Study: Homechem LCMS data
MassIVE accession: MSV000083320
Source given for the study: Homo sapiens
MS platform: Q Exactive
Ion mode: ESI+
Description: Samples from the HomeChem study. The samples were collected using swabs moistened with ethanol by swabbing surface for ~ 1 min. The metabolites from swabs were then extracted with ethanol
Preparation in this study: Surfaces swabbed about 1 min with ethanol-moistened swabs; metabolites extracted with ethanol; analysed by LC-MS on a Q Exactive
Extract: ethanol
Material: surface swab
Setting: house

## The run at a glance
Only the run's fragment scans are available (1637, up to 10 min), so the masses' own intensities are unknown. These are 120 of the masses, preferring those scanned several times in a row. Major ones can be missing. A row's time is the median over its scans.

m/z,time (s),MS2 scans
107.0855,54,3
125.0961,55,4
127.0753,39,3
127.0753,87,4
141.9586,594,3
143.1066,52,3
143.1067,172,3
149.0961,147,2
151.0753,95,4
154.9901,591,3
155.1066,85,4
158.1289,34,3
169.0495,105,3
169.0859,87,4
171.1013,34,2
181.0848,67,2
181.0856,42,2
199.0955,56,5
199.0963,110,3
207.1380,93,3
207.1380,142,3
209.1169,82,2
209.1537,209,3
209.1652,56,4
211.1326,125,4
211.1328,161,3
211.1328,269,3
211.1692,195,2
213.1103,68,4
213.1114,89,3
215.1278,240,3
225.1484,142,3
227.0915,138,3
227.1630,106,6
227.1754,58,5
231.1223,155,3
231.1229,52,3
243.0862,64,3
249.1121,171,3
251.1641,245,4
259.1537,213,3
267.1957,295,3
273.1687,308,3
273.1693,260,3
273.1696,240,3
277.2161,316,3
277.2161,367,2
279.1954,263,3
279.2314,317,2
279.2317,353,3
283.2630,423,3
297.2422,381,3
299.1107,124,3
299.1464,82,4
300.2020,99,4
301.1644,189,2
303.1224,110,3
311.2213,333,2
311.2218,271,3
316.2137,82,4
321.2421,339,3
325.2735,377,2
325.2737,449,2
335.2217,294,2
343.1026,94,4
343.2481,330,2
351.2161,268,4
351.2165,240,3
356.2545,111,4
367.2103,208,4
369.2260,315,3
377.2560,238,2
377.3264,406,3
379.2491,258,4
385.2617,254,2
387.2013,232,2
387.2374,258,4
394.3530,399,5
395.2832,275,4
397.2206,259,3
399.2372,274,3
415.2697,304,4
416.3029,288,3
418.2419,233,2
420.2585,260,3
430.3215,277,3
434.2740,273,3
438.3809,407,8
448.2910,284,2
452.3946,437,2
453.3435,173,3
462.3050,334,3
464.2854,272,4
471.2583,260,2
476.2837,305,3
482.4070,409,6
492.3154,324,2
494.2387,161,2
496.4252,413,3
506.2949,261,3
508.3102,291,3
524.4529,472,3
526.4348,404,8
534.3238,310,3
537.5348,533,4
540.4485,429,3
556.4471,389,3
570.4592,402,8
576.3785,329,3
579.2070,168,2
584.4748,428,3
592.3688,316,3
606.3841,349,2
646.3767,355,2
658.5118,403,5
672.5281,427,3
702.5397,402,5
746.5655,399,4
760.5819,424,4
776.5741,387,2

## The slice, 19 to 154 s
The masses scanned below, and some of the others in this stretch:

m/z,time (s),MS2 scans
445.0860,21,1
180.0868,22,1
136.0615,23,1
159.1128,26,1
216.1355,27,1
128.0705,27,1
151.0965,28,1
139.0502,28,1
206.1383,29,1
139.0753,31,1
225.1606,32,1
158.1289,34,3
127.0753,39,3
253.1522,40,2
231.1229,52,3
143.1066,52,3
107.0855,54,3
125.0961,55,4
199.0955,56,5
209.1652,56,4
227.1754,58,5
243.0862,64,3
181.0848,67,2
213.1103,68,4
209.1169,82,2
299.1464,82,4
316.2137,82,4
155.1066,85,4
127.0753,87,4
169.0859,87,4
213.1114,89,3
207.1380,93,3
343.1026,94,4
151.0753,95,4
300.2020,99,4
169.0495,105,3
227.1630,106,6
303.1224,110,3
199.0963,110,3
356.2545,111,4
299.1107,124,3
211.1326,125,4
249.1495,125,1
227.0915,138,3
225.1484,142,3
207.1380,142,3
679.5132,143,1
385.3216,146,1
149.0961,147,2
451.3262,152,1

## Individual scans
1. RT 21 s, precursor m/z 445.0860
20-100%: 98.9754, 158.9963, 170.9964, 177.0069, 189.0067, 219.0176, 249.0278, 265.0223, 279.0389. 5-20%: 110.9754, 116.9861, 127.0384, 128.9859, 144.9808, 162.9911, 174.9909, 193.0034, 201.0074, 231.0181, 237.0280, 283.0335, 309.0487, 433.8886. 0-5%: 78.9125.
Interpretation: Neutral losses: C6H12O6 to 265.0223. Formula candidates: C11H27O14P2+, score 0.13. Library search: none.

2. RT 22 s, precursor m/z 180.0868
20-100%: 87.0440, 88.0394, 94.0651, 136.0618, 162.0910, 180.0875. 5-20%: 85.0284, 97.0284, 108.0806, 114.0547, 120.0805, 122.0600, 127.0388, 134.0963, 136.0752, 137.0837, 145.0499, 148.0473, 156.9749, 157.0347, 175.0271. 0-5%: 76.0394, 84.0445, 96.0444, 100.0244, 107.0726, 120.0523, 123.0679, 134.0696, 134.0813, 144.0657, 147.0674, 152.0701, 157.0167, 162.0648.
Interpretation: The ion is C6H14NO5+. A better scan would help confirm this.

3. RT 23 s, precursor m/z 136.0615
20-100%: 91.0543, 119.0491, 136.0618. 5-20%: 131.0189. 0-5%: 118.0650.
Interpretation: The ion is C5H6N5+.

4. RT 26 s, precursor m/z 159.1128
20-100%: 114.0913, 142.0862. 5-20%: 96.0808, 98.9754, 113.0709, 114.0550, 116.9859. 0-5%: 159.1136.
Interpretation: Likely formula C7H14N2O2 ([M+H]+, ion C7H15N2O2+). Estimated probability 0.85.
Peak assignments: m/z 96.0808 C6H10N+ (loss of CH5NO2) | m/z 113.0709 C5H9N2O+ (loss of C2H6O) | m/z 114.0550 C5H8NO2+ (loss of C2H7N) | m/z 114.0913 C6H12NO+ (loss of CH3NO) | m/z 142.0862 C7H12NO2+ (loss of NH3) | m/z 159.1136 C7H15N2O2+ precursor

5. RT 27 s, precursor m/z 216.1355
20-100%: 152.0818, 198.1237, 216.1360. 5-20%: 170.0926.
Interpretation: Ion formula probably C9H18N3O3+. A better scan would help confirm this. Estimated probability 0.74.
Peak assignments: m/z 152.0818 C7H10N3O+ | m/z 170.0926 C7H12N3O2+ (loss of C2H6O) | m/z 198.1237 C9H16N3O2+ (loss of H2O) | m/z 216.1360 C9H18N3O3+ precursor

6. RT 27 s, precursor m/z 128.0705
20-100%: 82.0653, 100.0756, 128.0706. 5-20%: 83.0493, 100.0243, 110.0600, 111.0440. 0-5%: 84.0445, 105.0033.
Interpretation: The ion is C6H10NO2+. Estimated probability 1.00.
Peak assignments: m/z 82.0653 C5H8N+ (loss of CH2O2) | m/z 83.0493 C5H7O+ (loss of CH3NO) | m/z 84.0445 C4H6NO+ (loss of C2H4O) | m/z 100.0756 C5H10NO+ (loss of CO) | m/z 110.0600 C6H8NO+ (loss of H2O) | m/z 111.0440 C6H7O2+ (loss of NH3) | m/z 128.0706 C6H10NO2+ precursor

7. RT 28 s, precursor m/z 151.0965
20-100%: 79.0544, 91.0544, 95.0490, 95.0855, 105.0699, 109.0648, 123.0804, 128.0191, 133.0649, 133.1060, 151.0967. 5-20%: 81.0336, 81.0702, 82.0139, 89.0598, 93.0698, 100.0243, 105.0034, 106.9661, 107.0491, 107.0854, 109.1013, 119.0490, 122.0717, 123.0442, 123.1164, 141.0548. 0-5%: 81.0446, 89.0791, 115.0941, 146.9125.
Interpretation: Ion formula probably C6H15O4+. Some main peaks are unassigned, so the spectrum may be mixed.

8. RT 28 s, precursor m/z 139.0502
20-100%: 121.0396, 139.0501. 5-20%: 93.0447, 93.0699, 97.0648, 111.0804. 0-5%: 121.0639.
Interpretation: [M+H]+ of C6H6N2O2; best candidate, uncertain: Urocanic acid, O=C(O)C=Cc1cnc[nH]1. Estimated probability 0.65.
Possible structures for C6H6N2O2 [M+H]+ (probability): Urocanic acid, O=C(O)C=Cc1cnc[nH]1 (0.65) | something else (0.35)
Peak assignments: m/z 93.0447 C5H5N2+ (loss of CH2O2) | m/z 121.0396 C6H5N2O+ (loss of H2O) | m/z 139.0501 C6H7N2O2+ precursor

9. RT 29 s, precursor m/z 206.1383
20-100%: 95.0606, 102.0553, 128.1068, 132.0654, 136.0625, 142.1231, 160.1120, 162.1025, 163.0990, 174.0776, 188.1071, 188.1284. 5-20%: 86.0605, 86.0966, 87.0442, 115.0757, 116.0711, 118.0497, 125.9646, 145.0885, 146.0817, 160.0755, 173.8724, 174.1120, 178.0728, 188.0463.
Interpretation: The ion is C9H20NO4+. A better scan would help confirm this.

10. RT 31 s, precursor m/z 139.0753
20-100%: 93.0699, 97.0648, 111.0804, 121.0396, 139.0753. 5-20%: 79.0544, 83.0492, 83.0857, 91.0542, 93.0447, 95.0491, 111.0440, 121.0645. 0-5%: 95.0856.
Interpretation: The ion is C8H11O2+. Estimated probability 1.00.
Peak assignments: m/z 79.0544 C6H7+ (loss of C2H4O2) | m/z 83.0492 C5H7O+ (loss of C3H4O) | m/z 83.0857 C6H11+ (loss of C2O2) | m/z 91.0542 C7H7+ (loss of CH4O2) | m/z 93.0699 C7H9+ (loss of CH2O2) | m/z 95.0491 C6H7O+ (loss of C2H4O) | m/z 95.0856 C7H11+ (loss of CO2) | m/z 97.0648 C6H9O+ (loss of C2H2O) | m/z 111.0440 C6H7O2+ (loss of C2H4) | m/z 111.0804 C7H11O+ (loss of CO) | m/z 121.0645 C8H9O+ (loss of H2O) | m/z 139.0753 C8H11O2+ precursor

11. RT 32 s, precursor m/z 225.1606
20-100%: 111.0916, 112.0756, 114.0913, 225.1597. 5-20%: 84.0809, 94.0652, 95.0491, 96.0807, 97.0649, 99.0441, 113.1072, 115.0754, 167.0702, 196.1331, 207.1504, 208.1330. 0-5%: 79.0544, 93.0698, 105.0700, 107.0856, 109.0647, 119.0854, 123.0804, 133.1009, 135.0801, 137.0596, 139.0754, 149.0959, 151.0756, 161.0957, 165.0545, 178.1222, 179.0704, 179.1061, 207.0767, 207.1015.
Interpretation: The ion is C12H21N2O2+. Estimated probability 0.98.
Peak assignments: m/z 79.0544 C6H7+ (loss of C6H14N2O2) | m/z 84.0809 C5H10N+ (loss of C7H11NO2) | m/z 93.0698 C7H9+ (loss of C5H12N2O2) | m/z 94.0652 C6H8N+ (loss of C6H13NO2) | m/z 95.0491 C6H7O+ (loss of C6H14N2O) | m/z 96.0807 C6H10N+ (loss of C6H11NO2) | m/z 97.0649 C6H9O+ (loss of C6H12N2O) | m/z 99.0441 C5H7O2+ (loss of C7H14N2) | m/z 105.0700 C8H9+ (loss of C4H12N2O2) | m/z 107.0856 C8H11+ (loss of C4H10N2O2) | m/z 109.0647 C7H9O+ (loss of C5H12N2O) | m/z 111.0916 C6H11N2+ (loss of C6H10O2) | m/z 112.0756 C6H10NO+ (loss of C6H11NO) | m/z 113.1072 C6H13N2+ (loss of C6H8O2) | m/z 114.0913 C6H12NO+ (loss of C6H9NO) | m/z 115.0754 C6H11O2+ (loss of C6H10N2) | m/z 119.0854 C9H11+ (loss of C3H10N2O2) | m/z 123.0804 C8H11O+ (loss of C4H10N2O) | m/z 133.1009 C10H13+ (loss of C2H8N2O2) | m/z 137.0596 C8H9O2+ (loss of C4H12N2) | m/z 139.0754 C8H11O2+ (loss of C4H10N2) | m/z 149.0959 C10H13O+ (loss of C2H8N2O) | m/z 151.0756 C9H11O2+ (loss of C3H10N2) | m/z 161.0957 C11H13O+ | m/z 178.1222 C11H16NO+ (loss of CH5NO) | m/z 179.1061 C11H15O2+ (loss of CH6N2) | m/z 196.1331 C11H18NO2+ (loss of CH3N) | m/z 208.1330 C12H18NO2+ (loss of NH3) | m/z 225.1597 C12H21N2O2+ precursor

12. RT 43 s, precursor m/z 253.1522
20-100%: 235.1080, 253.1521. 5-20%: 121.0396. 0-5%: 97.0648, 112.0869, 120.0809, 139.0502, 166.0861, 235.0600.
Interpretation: The ion is C11H22N2NaO3+. Another ion of the same compound would help confirm this.

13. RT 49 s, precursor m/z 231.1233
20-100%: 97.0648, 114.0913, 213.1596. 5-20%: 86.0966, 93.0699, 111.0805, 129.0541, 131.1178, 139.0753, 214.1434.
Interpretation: Small ions: 114.0913 C6H12NO+, 111.0805 C7H11O+, 97.0648 C6H9O+, 93.0699 C7H9+, 86.0966 C5H12N+. No confident formula. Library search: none.

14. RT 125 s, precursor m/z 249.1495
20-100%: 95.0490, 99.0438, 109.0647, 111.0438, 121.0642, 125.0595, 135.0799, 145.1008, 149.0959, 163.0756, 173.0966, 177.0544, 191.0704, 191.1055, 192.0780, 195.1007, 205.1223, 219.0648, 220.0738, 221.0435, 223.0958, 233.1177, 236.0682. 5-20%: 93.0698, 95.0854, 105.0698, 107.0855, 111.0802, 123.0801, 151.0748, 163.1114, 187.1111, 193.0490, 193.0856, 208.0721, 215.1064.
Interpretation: Ion formula probably C15H21O3+. Estimated probability 0.59.
Peak assignments: m/z 93.0698 C7H9+ (loss of C8H12O3) | m/z 95.0490 C6H7O+ (loss of C9H14O2) | m/z 95.0854 C7H11+ (loss of C8H10O3) | m/z 99.0438 C5H7O2+ (loss of C10H14O) | m/z 105.0698 C8H9+ (loss of C7H12O3) | m/z 107.0855 C8H11+ (loss of C7H10O3) | m/z 109.0647 C7H9O+ (loss of C8H12O2) | m/z 111.0438 C6H7O2+ (loss of C9H14O) | m/z 111.0802 C7H11O+ (loss of C8H10O2) | m/z 121.0642 C8H9O+ (loss of C7H12O2) | m/z 123.0801 C8H11O+ (loss of C7H10O2) | m/z 125.0595 C7H9O2+ (loss of C8H12O) | m/z 145.1008 C11H13+ (loss of C4H8O3) | m/z 149.0959 C10H13O+ (loss of C5H8O2) | m/z 151.0748 C9H11O2+ (loss of C6H10O) | m/z 163.0756 C10H11O2+ (loss of C5H10O) | m/z 163.1114 C11H15O+ (loss of C4H6O2) | m/z 173.0966 C12H13O+ (loss of C3H8O2) | m/z 177.0544 C10H9O3+ (loss of C5H12) | m/z 187.1111 C13H15O+ (loss of C2H6O2) | m/z 191.0704 C11H11O3+ (loss of C4H10) | m/z 192.0780 C11H12O3+• | m/z 193.0856 C11H13O3+ (loss of C4H8) | m/z 195.1007 C11H15O3+ (loss of C4H6) | m/z 205.1223 C13H17O2+ (loss of C2H4O) | m/z 215.1064 C14H15O2+ | m/z 233.1177 C14H17O3+ (loss of CH4)

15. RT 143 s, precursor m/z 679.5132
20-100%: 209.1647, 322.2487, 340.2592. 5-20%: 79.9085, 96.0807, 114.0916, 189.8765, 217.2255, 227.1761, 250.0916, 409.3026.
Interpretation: Ion formula probably C36H67N6O6+. Estimated probability 0.81.
Peak assignments: m/z 96.0807 C6H10N+ | m/z 114.0916 C6H12NO+ | m/z 209.1647 C12H21N2O+ | m/z 227.1761 C12H23N2O2+ | m/z 322.2487 C18H32N3O2+ | m/z 340.2592 C18H34N3O3+ | m/z 409.3026 C18H41N4O6+

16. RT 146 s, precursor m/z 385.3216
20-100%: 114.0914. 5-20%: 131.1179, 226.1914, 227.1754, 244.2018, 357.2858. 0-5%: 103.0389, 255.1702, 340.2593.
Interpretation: Small ions: 131.1179 C6H15N2O+, 114.0914 C6H12NO+. Formula candidates: C25H41N2O+, score 0.12. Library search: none.

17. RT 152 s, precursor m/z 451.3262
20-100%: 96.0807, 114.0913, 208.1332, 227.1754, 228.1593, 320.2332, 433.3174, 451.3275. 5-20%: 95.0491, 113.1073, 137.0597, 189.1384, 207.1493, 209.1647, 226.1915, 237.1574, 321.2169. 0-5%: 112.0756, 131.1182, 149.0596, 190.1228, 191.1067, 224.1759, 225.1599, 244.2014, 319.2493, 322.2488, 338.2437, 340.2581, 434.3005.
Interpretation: Likely formula C24H42N4O4 ([M+H]+, ion C24H43N4O4+). Estimated probability 0.71.
Possible structures for C24H42N4O4 [M+H]+ (probability): O=C1CCCCCNC(=O)CCCCCNC(=O)CCCCCNC(=O)CCC=CCN1 (in silico) (0.10) | something else (0.90)
Peak assignments: m/z 95.0491 C6H7O+ | m/z 96.0807 C6H10N+ | m/z 112.0756 C6H10NO+ | m/z 113.1073 C6H13N2+ | m/z 114.0913 C6H12NO+ | m/z 131.1182 C6H15N2O+ | m/z 137.0597 C8H9O2+ | m/z 149.0596 C9H9O2+ | m/z 189.1384 C12H17N2+ | m/z 190.1228 C12H16NO+ | m/z 191.1067 C12H15O2+ | m/z 207.1493 C12H19N2O+ | m/z 208.1332 C12H18NO2+ | m/z 209.1647 C12H21N2O+ | m/z 224.1759 C12H22N3O+ | m/z 225.1599 C12H21N2O2+ | m/z 226.1915 C12H24N3O+ | m/z 227.1754 C12H23N2O2+ | m/z 228.1593 C12H22NO3+ | m/z 244.2014 C12H26N3O2+ | m/z 319.2493 C18H31N4O+ (loss of C6H12O3) | m/z 320.2332 C18H30N3O2+ (loss of C6H13NO2) | m/z 321.2169 C18H29N2O3+ (loss of C6H14N2O) | m/z 322.2488 C18H32N3O2+ (loss of C6H11NO2) | m/z 338.2437 C18H32N3O3+ (loss of C6H11NO) | m/z 340.2581 C18H34N3O3+ (loss of C6H9NO) | m/z 433.3174 C24H41N4O3+ (loss of H2O) | m/z 434.3005 C24H40N3O4+ (loss of NH3) | m/z 451.3275 C24H43N4O4+ precursor

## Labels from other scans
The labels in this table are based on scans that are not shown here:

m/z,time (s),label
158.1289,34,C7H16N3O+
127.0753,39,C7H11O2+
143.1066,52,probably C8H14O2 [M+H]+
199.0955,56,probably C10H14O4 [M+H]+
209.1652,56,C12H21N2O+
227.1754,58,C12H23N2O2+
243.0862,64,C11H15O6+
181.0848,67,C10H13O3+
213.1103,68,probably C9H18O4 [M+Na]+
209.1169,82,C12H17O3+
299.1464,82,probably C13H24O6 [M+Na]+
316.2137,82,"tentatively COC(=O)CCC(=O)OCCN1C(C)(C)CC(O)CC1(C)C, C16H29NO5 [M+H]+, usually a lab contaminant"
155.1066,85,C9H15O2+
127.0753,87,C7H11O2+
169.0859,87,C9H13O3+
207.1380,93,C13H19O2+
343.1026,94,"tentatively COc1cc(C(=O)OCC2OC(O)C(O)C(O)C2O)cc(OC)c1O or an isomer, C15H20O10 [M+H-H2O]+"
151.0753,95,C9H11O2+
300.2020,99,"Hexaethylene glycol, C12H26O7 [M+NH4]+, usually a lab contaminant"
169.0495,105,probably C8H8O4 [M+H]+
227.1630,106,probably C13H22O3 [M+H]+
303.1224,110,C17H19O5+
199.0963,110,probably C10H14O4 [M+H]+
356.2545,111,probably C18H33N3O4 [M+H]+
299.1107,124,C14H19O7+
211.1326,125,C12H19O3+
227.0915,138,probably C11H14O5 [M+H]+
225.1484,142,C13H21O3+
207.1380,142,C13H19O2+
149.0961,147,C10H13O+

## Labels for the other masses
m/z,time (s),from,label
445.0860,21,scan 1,unknown
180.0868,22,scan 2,probably C6H14NO5+
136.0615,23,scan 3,probably C5H6N5+
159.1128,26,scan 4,probably C7H14N2O2 [M+H]+
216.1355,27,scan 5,tentatively C9H18N3O3+
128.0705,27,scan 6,C6H10NO2+
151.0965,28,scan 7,tentatively C6H15O4+ (the spectrum may be mixed)
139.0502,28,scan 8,"tentatively Urocanic acid, C6H6N2O2 [M+H]+"
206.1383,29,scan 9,probably C9H20NO4+
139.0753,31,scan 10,C8H11O2+
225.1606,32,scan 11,C12H21N2O2+
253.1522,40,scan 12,probably C11H22N2NaO3+
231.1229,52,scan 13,unknown
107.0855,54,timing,probably [M+H-2H2O]+ of the molecule that gives 143.1066 (C8H14O2)
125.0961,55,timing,probably [M+H-H2O]+ of the molecule that gives 143.1066 (C8H14O2)
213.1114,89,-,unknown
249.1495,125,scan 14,tentatively C15H21O3+
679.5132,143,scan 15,tentatively C36H67N6O6+
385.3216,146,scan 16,unknown
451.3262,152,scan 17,probably C24H42N4O4 [M+H]+

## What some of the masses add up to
- At 52 s, 3 masses probably come from one molecule, C8H14O2: 143.1066 [M+H]+, 125.0961 [M+H-H2O]+ and 107.0855 [M+H-2H2O]+.